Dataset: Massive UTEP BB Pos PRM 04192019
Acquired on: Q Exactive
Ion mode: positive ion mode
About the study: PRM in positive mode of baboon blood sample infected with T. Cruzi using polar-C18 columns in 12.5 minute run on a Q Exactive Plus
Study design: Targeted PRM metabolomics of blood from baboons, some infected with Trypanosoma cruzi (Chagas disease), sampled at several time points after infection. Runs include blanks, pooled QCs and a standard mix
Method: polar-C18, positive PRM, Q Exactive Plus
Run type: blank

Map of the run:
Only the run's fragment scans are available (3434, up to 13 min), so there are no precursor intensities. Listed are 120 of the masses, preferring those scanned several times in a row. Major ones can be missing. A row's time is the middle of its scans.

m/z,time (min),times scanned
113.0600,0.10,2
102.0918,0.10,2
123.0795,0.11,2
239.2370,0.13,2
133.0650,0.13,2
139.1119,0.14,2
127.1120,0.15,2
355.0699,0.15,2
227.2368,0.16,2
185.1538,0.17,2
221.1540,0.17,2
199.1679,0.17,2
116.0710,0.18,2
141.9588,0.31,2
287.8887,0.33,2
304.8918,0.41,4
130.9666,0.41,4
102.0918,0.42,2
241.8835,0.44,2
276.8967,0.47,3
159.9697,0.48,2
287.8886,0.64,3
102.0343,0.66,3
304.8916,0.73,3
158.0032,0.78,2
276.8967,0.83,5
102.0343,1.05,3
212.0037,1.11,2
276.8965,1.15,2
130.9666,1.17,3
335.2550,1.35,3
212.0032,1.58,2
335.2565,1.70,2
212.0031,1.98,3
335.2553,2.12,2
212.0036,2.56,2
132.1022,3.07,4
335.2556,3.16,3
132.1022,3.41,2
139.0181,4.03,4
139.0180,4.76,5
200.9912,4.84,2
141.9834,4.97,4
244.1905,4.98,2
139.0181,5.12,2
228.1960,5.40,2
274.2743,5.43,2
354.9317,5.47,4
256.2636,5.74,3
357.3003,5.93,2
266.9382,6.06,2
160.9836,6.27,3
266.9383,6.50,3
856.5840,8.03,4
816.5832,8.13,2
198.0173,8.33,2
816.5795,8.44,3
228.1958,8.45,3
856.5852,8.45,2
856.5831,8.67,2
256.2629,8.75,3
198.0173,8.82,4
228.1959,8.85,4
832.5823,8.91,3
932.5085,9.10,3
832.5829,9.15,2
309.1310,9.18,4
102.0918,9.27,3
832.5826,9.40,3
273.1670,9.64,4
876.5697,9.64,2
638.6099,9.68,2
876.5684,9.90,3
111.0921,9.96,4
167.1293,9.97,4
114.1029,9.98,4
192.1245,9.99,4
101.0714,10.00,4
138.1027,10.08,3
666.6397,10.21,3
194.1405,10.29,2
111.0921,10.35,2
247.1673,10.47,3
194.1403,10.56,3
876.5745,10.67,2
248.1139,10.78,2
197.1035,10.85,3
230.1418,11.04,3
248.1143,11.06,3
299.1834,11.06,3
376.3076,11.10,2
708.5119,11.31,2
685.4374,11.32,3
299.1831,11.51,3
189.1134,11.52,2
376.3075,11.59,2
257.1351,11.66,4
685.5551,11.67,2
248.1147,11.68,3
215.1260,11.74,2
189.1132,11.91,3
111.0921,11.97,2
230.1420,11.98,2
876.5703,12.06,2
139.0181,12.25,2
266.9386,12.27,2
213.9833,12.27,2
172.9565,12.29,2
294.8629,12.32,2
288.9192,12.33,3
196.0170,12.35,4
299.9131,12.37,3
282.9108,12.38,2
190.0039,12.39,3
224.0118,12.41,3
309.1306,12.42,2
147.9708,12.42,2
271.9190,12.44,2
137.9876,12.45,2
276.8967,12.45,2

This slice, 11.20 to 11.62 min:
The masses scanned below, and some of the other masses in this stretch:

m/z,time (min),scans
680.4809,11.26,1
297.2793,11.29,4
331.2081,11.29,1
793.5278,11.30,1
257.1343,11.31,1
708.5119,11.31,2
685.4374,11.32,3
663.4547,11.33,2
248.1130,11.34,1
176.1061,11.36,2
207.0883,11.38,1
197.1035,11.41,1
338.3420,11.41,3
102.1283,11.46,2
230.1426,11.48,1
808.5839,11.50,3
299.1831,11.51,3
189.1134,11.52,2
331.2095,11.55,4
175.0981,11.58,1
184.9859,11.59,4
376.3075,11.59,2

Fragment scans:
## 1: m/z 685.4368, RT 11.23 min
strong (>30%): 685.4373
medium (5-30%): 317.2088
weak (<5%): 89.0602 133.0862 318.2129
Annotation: Ion formula C42H63NaO4P+; adduct and structure open. Another ion of the same compound would help confirm this.

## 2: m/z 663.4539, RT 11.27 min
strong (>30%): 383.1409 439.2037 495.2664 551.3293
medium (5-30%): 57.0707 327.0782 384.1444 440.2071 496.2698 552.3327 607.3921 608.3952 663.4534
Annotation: [M+H]+, C42H63O4P, CC(C)(C)c1ccc(OP(=O)(Oc2ccc(C(C)(C)C)cc2C(C)(C)C)Oc2ccc(C(C)(C)C)cc2C(C)(C)C)c(C(C)(C)C)c1, Tris(2,4-di-tert-butylphenyl)phosphate [level 2] No standard was run, so an isomer is possible. (Organic acids and derivatives / Organic phosphoric acids and derivatives).
Peaks:
- m/z 327.0782 C18H16O4P+
- m/z 383.1409 C22H24O4P+
- m/z 439.2037 C26H32O4P+
- m/z 495.2664 C30H40O4P+
- m/z 551.3293 C34H48O4P+
- m/z 607.3921 C38H56O4P+ (C4H8 lost)
- m/z 663.4534 C42H64O4P+ (precursor)

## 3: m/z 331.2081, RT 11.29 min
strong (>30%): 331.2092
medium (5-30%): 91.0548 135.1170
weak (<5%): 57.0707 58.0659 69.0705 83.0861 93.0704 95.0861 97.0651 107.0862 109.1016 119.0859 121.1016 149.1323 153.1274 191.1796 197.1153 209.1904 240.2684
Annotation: By mass alone: 149.1323 C11H17+, 135.1170 C10H15+, 121.1016 C9H13+, 119.0859 C9H11+, 109.1016 C8H13+, 107.0862 C8H11+, 95.0861 C7H11+, 93.0704 C7H9+, 91.0548 C7H7+, 83.0861 C6H11+, 69.0705 C5H9+, 58.0659 C3H8N+, 57.0707 C4H9+. Often a marker: 91.0548 (benzyl or tropylium); isomers are possible.

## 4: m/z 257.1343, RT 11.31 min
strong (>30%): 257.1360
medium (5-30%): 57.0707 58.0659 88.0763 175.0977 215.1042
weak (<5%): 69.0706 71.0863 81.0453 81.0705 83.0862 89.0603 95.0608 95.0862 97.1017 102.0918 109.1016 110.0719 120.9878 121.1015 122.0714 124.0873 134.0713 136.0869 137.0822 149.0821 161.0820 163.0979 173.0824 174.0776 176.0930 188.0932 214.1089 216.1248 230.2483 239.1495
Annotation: By mass alone: 122.0714 C6H8N3+, 121.1015 C9H13+, 97.1017 C7H13+, 95.0862 C7H11+, 89.0603 C4H9O2+, 88.0763 C4H10NO+, 83.0862 C6H11+, 81.0705 C6H9+, 81.0453 C4H5N2+, 71.0863 C5H11+, 69.0706 C5H9+, 58.0659 C3H8N+, 57.0707 C4H9+. Often a marker: 89.0603 (polyethylene glycol unit); isomers are possible.

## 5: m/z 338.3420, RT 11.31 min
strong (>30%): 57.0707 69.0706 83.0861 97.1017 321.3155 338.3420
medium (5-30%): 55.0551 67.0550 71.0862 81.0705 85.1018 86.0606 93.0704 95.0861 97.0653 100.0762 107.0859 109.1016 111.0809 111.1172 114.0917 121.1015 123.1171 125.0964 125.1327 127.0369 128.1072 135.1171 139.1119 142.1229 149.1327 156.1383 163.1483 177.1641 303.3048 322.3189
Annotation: C22H44NO+; most likely C22H43NO as [M+H]+. No structure assigned. Likely class: Fatty Acyls.
Peaks:
- m/z 55.0551 C4H7+
- m/z 57.0707 C4H9+
- m/z 67.0550 C5H7+
- m/z 69.0706 C5H9+
- m/z 71.0862 C5H11+
- m/z 81.0705 C6H9+
- m/z 83.0861 C6H11+
- m/z 85.1018 C6H13+
- m/z 86.0606 C4H8NO+
- m/z 93.0704 C7H9+
- m/z 95.0861 C7H11+
- m/z 97.0653 C6H9O+
- m/z 97.1017 C7H13+
- m/z 100.0762 C5H10NO+
- m/z 107.0859 C8H11+
- m/z 109.1016 C8H13+
- m/z 111.0809 C7H11O+
- m/z 111.1172 C8H15+
- m/z 114.0917 C6H12NO+
- m/z 121.1015 C9H13+
- m/z 123.1171 C9H15+
- m/z 125.0964 C8H13O+
- m/z 125.1327 C9H17+
- m/z 128.1072 C7H14NO+
- m/z 135.1171 C10H15+
- m/z 139.1119 C9H15O+
- m/z 142.1229 C8H16NO+
- m/z 149.1327 C11H17+
- m/z 156.1383 C9H18NO+
- m/z 163.1483 C12H19+
- m/z 177.1641 C13H21+
- m/z 303.3048 C22H39+ (H2O + NH3 lost)
- m/z 321.3155 C22H41O+ (NH3 lost)
- m/z 338.3420 C22H44NO+ (precursor)

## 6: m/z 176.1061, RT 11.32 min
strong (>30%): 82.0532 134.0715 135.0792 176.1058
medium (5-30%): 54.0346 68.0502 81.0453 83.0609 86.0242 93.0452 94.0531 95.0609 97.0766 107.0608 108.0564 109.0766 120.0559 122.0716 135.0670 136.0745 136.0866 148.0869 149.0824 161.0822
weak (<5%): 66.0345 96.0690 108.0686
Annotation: By mass alone: 148.0869 C8H10N3+, 136.0866 C7H10N3+, 109.0766 C6H9N2+, 107.0608 C6H7N2+, 68.0502 C4H6N+, 54.0346 C3H4N+.

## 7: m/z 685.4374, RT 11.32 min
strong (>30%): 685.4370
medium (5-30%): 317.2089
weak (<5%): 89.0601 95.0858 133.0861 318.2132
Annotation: Elutes with scan 2, and the two masses fit one molecule, C42H63O4P, as [M+H]+ there and [M+Na]+ here. That would make the ion C42H63NaO4P+.

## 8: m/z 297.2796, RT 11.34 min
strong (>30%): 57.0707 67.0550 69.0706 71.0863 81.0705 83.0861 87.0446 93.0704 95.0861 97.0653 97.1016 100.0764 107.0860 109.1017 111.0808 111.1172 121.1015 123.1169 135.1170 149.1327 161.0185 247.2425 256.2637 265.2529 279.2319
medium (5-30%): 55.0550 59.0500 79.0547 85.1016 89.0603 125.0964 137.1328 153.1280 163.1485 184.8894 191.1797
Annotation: Tentatively the lipid FA 18:1 methyl ester (C19H36O2, [M+H]+).
Peaks:
- m/z 55.0550 C4H7+
- m/z 57.0707 C4H9+
- m/z 59.0500 C3H7O+
- m/z 67.0550 C5H7+
- m/z 69.0706 C5H9+
- m/z 71.0863 C5H11+
- m/z 79.0547 C6H7+
- m/z 81.0705 C6H9+
- m/z 83.0861 C6H11+
- m/z 85.1016 C6H13+
- m/z 87.0446 C4H7O2+
- m/z 93.0704 C7H9+
- m/z 95.0861 C7H11+
- m/z 97.0653 C6H9O+
- m/z 97.1016 C7H13+
- m/z 107.0860 C8H11+
- m/z 109.1017 C8H13+
- m/z 111.0808 C7H11O+
- m/z 111.1172 C8H15+
- m/z 121.1015 C9H13+
- m/z 123.1169 C9H15+
- m/z 125.0964 C8H13O+
- m/z 135.1170 C10H15+
- m/z 137.1328 C10H17+
- m/z 149.1327 C11H17+
- m/z 153.1280 C10H17O+
- m/z 163.1485 C12H19+
- m/z 247.2425 C18H31+
- m/z 265.2529 C18H33O+ (CH4O lost)

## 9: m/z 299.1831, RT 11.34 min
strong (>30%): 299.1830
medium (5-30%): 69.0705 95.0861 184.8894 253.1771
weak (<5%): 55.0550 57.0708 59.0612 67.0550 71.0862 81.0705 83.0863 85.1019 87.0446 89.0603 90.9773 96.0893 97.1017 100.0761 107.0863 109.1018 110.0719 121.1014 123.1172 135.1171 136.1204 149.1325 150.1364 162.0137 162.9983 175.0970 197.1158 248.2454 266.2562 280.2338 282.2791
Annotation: Best ion formula, uncertain: C14H28NaO5+.
Candidates for C14H28O5 [M+Na]+, with the chance of each:
- 2,3,14-trihydroxytetradecanoic acid, O=C(O)C(O)C(O)CCCCCCCCCCCO, p=11%
- none of these, p=89%
Peaks:
- m/z 55.0550 C4H7+
- m/z 57.0708 C4H9+
- m/z 67.0550 C5H7+
- m/z 69.0705 C5H9+
- m/z 71.0862 C5H11+
- m/z 81.0705 C6H9+
- m/z 83.0863 C6H11+
- m/z 85.1019 C6H13+
- m/z 87.0446 C4H7O2+
- m/z 89.0603 C4H9O2+
- m/z 95.0861 C7H11+
- m/z 97.1017 C7H13+
- m/z 107.0863 C8H11+
- m/z 109.1018 C8H13+
- m/z 121.1014 C9H13+
- m/z 123.1172 C9H15+
- m/z 135.1171 C10H15+
- m/z 149.1325 C11H17+
- m/z 175.0970 C8H15O4+
- m/z 197.1158 C9H18NaO3+
- m/z 253.1771 C13H26NaO3+ (CH2O2 lost)
- m/z 299.1830 C14H28NaO5+ (precursor)

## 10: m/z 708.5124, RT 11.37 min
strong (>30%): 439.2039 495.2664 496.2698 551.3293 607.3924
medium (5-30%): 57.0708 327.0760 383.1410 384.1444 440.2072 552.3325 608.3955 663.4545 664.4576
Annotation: Losses from the precursor: C2H7N to 663.4545. By mass alone: 57.0708 C4H9+.

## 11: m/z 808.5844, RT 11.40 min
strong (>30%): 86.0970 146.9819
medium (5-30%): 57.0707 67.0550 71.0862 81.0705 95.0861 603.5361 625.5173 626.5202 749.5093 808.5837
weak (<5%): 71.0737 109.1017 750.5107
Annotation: C44H84NNaO8P+; most likely C44H84NO8P as [M+Na]+. No structure assigned. Likely class: Glycerophospholipids.
Peaks:
- m/z 57.0707 C4H9+
- m/z 67.0550 C5H7+
- m/z 71.0862 C5H11+
- m/z 81.0705 C6H9+
- m/z 86.0970 C5H12N+
- m/z 95.0861 C7H11+
- m/z 109.1017 C8H13+
- m/z 146.9819 C2H5NaO4P+
- m/z 749.5093 C41H75NaO8P+ (C3H9N lost)
- m/z 808.5837 C44H84NNaO8P+ (precursor)

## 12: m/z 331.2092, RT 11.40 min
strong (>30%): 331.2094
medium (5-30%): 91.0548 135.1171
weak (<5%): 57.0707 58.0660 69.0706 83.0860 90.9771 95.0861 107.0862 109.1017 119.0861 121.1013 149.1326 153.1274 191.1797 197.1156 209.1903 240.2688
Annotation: Best ion formula, uncertain: C13H27N6O4+. This spectrum alone may not be enough to confirm it.
Peaks:
- m/z 57.0707 C4H9+
- m/z 58.0660 C3H8N+
- m/z 69.0706 C5H9+
- m/z 83.0860 C6H11+
- m/z 91.0548 C7H7+
- m/z 95.0861 C7H11+
- m/z 107.0862 C8H11+
- m/z 109.1017 C8H13+
- m/z 119.0861 C9H11+
- m/z 121.1013 C9H13+
- m/z 197.1156 C7H13N6O+
- m/z 331.2094 C13H27N6O4+ (precursor)

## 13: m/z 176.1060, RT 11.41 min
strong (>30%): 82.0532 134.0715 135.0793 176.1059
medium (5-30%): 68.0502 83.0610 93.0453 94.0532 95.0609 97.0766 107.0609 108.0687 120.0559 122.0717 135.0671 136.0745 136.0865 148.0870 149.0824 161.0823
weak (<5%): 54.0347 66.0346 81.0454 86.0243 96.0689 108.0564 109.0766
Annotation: By mass alone: 148.0870 C8H10N3+, 107.0609 C6H7N2+, 68.0502 C4H6N+.

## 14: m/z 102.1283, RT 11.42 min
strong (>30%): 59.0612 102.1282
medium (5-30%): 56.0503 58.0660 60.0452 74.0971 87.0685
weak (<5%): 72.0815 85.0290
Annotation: Ion formula C6H16N+; adduct and structure open. A better scan would help confirm this.

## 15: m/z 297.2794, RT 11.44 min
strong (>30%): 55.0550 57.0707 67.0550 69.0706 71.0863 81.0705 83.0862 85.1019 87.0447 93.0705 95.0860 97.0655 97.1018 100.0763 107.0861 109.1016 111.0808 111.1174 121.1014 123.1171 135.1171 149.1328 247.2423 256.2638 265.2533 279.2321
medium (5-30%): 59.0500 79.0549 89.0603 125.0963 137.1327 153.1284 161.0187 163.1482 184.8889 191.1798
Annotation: Tentatively the lipid FA 18:1 methyl ester (C19H36O2, [M+H]+).
Peaks:
- m/z 55.0550 C4H7+
- m/z 57.0707 C4H9+
- m/z 59.0500 C3H7O+
- m/z 67.0550 C5H7+
- m/z 69.0706 C5H9+
- m/z 71.0863 C5H11+
- m/z 79.0549 C6H7+
- m/z 81.0705 C6H9+
- m/z 83.0862 C6H11+
- m/z 85.1019 C6H13+
- m/z 87.0447 C4H7O2+
- m/z 93.0705 C7H9+
- m/z 95.0860 C7H11+
- m/z 97.0655 C6H9O+
- m/z 97.1018 C7H13+
- m/z 107.0861 C8H11+
- m/z 109.1016 C8H13+
- m/z 111.0808 C7H11O+
- m/z 111.1174 C8H15+
- m/z 121.1014 C9H13+
- m/z 123.1171 C9H15+
- m/z 125.0963 C8H13O+
- m/z 135.1171 C10H15+
- m/z 137.1327 C10H17+
- m/z 149.1328 C11H17+
- m/z 153.1284 C10H17O+
- m/z 163.1482 C12H19+
- m/z 247.2423 C18H31+
- m/z 265.2533 C18H33O+ (CH4O lost)

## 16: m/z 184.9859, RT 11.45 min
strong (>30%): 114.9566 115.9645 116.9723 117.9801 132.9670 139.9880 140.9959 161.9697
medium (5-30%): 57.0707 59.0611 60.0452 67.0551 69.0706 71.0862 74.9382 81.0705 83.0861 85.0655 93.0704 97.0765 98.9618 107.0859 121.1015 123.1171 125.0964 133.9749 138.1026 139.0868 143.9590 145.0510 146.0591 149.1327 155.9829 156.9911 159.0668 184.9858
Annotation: Likely inorganic or metal-containing ion.

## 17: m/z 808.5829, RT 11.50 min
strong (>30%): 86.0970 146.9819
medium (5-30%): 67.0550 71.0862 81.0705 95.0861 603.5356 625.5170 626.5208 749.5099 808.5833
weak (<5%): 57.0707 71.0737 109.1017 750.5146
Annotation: Best ion formula, uncertain: C44H84NNaO8P+. Likely class: Glycerophospholipids.
Peaks:
- m/z 57.0707 C4H9+
- m/z 67.0550 C5H7+
- m/z 71.0862 C5H11+
- m/z 81.0705 C6H9+
- m/z 86.0970 C5H12N+
- m/z 95.0861 C7H11+
- m/z 109.1017 C8H13+
- m/z 146.9819 C2H5NaO4P+
- m/z 749.5099 C41H75NaO8P+ (C3H9N lost)
- m/z 808.5833 C44H84NNaO8P+ (precursor)

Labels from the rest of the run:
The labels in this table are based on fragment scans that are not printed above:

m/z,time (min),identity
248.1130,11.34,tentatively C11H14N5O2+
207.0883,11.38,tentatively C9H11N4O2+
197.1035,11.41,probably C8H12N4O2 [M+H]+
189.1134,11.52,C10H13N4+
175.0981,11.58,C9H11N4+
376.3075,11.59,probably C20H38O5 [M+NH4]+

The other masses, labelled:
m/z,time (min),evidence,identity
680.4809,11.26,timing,"probably [M+NH4]+ of the molecule that gives 663.4547 (putatively Tris(2,4-di-tert-butylphenyl)phosphate), usually a lab contaminant"
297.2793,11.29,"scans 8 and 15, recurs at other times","tentatively FA 18:1 methyl ester, C19H36O2 [M+H]+ (perhaps background, or a peak's tail)"
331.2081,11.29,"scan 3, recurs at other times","not assigned (perhaps background, or a peak's tail)"
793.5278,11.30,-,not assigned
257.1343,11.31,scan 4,not assigned
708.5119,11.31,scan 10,not assigned
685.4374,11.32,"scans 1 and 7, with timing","probably [M+Na]+ of the molecule that gives 663.4547 (putatively Tris(2,4-di-tert-butylphenyl)phosphate), usually a lab contaminant"
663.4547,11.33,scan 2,"putatively Tris(2,4-di-tert-butylphenyl)phosphate, C42H63O4P [M+H]+, usually a lab contaminant"
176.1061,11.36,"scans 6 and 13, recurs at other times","not assigned (perhaps background, or a peak's tail)"
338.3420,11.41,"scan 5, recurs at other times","probably C22H43NO [M+H]+ (perhaps background, or a peak's tail)"
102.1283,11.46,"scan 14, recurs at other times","probably C6H16N+ (perhaps background, or a peak's tail)"
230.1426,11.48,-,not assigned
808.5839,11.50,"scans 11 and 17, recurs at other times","probably C44H84NO8P [M+Na]+ (perhaps background, or a peak's tail)"
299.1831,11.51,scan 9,tentatively C14H28NaO5+
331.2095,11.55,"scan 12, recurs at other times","tentatively C13H27N6O4+ (perhaps background, or a peak's tail)"
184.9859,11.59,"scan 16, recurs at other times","probably an inorganic or metal-containing ion (perhaps background, or a peak's tail)"

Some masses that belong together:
- At 11.33 min, 3 masses probably come from one molecule, putatively Tris(2,4-di-tert-butylphenyl)phosphate (C42H63O4P), usually a lab contaminant: 663.4547 [M+H]+, 685.4374 [M+Na]+ and 680.4809 [M+NH4]+.